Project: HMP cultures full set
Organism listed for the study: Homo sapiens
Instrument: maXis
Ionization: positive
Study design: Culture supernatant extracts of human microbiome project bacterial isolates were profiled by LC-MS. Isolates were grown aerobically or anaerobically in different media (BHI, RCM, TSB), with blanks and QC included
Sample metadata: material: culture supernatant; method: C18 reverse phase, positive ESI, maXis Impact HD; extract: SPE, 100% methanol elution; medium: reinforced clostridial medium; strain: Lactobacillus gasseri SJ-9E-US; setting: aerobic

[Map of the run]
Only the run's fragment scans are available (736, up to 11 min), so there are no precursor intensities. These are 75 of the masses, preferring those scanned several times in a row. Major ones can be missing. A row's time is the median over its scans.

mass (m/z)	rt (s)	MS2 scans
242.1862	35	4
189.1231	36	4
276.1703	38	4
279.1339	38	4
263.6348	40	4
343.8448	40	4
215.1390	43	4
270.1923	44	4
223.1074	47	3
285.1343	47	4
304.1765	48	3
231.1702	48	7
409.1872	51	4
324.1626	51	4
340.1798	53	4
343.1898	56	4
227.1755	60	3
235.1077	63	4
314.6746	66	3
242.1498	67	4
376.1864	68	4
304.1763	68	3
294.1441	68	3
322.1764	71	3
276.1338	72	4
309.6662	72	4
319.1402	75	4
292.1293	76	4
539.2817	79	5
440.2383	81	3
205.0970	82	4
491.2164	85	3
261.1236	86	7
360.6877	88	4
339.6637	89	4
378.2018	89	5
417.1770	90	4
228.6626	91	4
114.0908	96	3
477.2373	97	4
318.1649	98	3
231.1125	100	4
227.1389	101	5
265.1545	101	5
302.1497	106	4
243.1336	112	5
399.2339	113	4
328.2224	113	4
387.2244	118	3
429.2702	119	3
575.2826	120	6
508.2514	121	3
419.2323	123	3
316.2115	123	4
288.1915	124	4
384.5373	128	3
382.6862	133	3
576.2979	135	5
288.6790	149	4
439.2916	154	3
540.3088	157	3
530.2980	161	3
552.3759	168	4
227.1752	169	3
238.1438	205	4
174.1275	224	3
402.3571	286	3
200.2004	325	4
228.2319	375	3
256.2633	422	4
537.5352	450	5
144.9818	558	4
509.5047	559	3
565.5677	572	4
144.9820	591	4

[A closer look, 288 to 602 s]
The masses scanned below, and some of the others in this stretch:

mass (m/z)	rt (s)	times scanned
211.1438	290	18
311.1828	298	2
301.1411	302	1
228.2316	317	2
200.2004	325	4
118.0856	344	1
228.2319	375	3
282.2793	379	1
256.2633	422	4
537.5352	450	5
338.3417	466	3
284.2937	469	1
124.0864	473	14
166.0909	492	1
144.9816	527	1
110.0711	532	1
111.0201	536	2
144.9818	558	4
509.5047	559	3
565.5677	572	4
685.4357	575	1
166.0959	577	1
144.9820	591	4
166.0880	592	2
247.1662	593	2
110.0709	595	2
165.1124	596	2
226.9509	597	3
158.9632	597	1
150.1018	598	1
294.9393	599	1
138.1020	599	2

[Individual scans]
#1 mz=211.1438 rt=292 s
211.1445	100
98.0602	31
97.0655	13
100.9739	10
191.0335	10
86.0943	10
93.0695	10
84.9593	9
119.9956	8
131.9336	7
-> Ion C11H19N2O2+, likely [M+H]+ of C11H18N2O2; structure open. Confidence 0.98.
Chance of each structure for C11H18N2O2 [M+H]+:
Cyclo(proline-leucine), CC(C)CC1NC(=O)C2CCCN2C1=O, p=0.10
something else, p=0.90
Peak formulas, by exact mass:
211.1445 C11H19N2O2+ precursor
98.0602 C5H8NO+ (C6H11NO lost)
97.0655 C6H9O+ (C5H10N2O lost)
93.0695 C7H9+ (C4H10N2O2 lost)

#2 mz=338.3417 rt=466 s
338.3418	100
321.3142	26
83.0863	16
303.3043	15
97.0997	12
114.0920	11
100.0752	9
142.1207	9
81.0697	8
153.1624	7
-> Ion C22H44NO+, likely [M+H]+ of C22H43NO; structure open. Confidence 0.96. Class: Fatty Acyls.
Peak formulas, by exact mass:
338.3418 C22H44NO+ precursor
321.3142 C22H41O+ (NH3 lost)
303.3043 C22H39+ (H2O + NH3 lost)
153.1624 C11H21+ (C11H23NO lost)
114.0920 C6H12NO+
100.0752 C5H10NO+
97.0997 C7H13+
83.0863 C6H11+
81.0697 C6H9+

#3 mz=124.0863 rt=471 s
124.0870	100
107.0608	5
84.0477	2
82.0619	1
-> Ion C6H10N3+, likely [M+H]+ of C6H9N3; structure open. Confidence 0.97.
Chance of each structure for C6H9N3 [M+H]+:
2-amino-4,6-dimethylpyrimidine, Cc1cc(C)nc(N)n1, p=0.35
benzene-1,3,5-triamine, Nc1cc(N)cc(N)c1, p=0.09
benzene-1,2,4-triamine, Nc1ccc(N)c(N)c1, p=0.04
something else, p=0.52
Peak formulas, by exact mass:
124.0870 C6H10N3+ precursor
107.0608 C6H7N2+ (NH3 lost)

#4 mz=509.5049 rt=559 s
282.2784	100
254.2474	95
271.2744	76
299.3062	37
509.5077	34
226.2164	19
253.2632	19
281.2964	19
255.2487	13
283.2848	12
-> Ion C32H65N2O2+, likely [M+H]+ of C32H64N2O2; structure open. Confidence 0.93. Class: Fatty Acyls.
Chance of each structure for C32H64N2O2 [M+H]+:
N-[2-(tetradecanoylamino)ethyl]hexadecanamide, CCCCCCCCCCCCCCCC(=O)NCCNC(=O)CCCCCCCCCCCCC, p=0.50
something else, p=0.50
Peak formulas, by exact mass:
509.5077 C32H65N2O2+ precursor
299.3062 C18H39N2O+
282.2784 C18H36NO+
281.2964 C18H37N2+
271.2744 C16H35N2O+
254.2474 C16H32NO+
253.2632 C16H33N2+
226.2164 C14H28NO+

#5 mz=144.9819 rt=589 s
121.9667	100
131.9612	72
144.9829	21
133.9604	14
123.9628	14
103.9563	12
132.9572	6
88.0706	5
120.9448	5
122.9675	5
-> Reads as inorganic or metal-containing ion. Confidence 0.80.

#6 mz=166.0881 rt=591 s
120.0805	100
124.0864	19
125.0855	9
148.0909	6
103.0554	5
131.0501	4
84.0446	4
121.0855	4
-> Best ion formula, uncertain: C6H16NO2S+. A better scan would help confirm this.

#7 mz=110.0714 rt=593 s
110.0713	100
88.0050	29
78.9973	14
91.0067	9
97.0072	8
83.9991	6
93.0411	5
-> Ion C5H8N3+, likely [M+H]+ of C5H7N3; structure open.

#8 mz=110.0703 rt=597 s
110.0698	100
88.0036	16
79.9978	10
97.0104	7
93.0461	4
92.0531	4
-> Ion formula C5H8N3+; adduct and structure open. A better scan would help confirm this.

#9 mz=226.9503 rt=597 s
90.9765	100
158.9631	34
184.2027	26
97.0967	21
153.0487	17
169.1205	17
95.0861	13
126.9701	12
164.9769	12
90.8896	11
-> Reads as salt cluster ion. A better scan would help confirm this. Confidence 0.95.

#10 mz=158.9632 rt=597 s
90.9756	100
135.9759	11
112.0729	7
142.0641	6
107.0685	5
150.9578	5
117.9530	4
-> Reads as salt cluster ion. A better scan would help confirm this. Confidence 0.95.

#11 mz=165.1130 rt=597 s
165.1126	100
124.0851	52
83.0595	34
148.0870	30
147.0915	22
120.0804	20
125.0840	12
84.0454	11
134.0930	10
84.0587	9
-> Best ion formula, uncertain: C8H13N4+.

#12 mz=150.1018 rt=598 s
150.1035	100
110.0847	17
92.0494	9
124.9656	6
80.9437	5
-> Ion C8H12N3+, likely [M+H]+ of C8H11N3; structure open. Confidence 0.80.
Chance of each structure for C8H11N3 [M+H]+:
2-[3-methyl-5-(methylamino)-1H-pyrrol-2-yl]acetonitrile, CNc1cc(C)c(CC#N)[nH]1, p=0.15
something else, p=0.85
Peak formulas, by exact mass:
150.1035 C8H12N3+ precursor
92.0494 C6H6N+ (C2H6N2 lost)

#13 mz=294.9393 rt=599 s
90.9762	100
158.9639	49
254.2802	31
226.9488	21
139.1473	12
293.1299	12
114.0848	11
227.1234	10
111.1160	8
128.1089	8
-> Formula: undetermined. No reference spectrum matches.

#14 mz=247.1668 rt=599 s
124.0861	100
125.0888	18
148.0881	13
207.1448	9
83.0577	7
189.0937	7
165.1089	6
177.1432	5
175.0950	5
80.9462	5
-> Best ion formula, uncertain: C12H19N6+. A better scan would help confirm this. Confidence 0.86.
Peak formulas, by exact mass:
124.0861 C6H10N3+ (C6H9N3 lost)

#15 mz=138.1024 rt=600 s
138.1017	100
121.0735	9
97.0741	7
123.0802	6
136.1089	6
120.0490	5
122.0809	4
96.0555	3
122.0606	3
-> Ion formula C7H12N3+; adduct and structure open. A better scan would help confirm this.

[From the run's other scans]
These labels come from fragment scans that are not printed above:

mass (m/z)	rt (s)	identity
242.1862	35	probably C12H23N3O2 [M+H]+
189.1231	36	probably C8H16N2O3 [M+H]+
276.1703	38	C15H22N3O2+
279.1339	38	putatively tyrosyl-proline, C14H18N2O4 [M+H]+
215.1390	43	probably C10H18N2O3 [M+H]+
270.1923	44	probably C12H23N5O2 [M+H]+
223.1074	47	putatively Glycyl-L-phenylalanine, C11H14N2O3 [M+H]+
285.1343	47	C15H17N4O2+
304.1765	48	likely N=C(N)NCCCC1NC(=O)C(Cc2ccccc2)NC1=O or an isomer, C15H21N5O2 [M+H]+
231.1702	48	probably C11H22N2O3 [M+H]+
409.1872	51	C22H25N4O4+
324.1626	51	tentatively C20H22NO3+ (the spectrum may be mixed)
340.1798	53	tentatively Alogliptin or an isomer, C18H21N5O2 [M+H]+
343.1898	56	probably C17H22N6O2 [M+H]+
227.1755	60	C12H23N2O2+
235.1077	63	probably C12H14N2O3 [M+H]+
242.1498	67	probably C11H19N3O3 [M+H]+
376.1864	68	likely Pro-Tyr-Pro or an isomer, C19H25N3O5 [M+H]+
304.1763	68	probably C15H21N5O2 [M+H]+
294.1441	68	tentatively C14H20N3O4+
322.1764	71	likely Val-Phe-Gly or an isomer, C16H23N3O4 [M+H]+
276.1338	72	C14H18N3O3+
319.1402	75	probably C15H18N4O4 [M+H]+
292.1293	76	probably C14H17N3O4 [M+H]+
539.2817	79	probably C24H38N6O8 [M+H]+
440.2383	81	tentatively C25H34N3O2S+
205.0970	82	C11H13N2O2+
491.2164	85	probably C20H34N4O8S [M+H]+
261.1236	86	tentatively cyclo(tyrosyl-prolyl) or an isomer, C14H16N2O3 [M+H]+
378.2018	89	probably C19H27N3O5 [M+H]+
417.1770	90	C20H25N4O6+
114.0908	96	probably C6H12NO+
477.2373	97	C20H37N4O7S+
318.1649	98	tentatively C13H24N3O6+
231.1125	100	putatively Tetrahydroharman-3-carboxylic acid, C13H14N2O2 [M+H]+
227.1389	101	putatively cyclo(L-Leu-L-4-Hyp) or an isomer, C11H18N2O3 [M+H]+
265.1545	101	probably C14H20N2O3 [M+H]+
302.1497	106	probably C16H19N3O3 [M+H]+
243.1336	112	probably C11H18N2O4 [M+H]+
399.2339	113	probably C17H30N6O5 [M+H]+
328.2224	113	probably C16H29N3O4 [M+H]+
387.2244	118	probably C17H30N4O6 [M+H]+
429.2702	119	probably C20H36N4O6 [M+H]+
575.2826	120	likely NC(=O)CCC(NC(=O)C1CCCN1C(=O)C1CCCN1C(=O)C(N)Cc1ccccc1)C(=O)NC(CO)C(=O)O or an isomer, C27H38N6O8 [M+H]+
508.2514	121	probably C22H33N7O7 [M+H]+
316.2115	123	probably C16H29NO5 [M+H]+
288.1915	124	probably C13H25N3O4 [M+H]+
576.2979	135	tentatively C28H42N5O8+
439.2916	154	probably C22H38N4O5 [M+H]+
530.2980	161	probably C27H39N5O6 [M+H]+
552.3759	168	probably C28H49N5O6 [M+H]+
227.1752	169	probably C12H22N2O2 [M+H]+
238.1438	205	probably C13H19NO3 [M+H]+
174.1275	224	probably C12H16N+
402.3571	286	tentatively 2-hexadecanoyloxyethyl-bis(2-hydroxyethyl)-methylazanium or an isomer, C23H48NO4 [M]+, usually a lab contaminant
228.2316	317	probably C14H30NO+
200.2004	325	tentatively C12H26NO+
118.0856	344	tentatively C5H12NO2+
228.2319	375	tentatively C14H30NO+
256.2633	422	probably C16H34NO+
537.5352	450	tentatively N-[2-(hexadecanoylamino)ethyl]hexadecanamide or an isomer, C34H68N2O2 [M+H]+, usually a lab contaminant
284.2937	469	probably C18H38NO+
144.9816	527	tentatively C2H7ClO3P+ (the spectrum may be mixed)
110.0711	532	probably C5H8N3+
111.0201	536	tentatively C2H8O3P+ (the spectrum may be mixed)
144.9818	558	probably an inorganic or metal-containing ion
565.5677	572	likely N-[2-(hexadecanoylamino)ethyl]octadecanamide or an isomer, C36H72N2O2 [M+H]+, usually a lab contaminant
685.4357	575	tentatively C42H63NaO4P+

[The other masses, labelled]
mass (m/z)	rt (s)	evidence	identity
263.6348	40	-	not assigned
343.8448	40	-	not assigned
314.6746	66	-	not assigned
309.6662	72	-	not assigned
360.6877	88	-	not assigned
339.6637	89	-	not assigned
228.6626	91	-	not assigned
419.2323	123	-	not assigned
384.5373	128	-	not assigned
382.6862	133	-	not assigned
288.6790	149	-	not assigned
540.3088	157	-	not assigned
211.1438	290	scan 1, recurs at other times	probably C11H18N2O2 [M+H]+ (perhaps background, or a peak's tail)
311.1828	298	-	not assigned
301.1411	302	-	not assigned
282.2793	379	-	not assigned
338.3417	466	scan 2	probably C22H43NO [M+H]+
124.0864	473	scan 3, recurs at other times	probably C6H9N3 [M+H]+ (perhaps background, or a peak's tail)
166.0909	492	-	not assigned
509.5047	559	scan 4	probably C32H64N2O2 [M+H]+
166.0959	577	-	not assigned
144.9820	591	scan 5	probably an inorganic or metal-containing ion
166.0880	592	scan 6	tentatively C6H16NO2S+
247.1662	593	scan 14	tentatively C12H19N6+
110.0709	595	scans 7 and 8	probably C5H7N3 [M+H]+
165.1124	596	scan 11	tentatively C8H13N4+
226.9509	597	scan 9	probably a salt cluster ion
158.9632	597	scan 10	probably a salt cluster ion
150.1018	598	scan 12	probably C8H11N3 [M+H]+
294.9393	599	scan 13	not assigned
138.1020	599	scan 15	probably C7H12N3+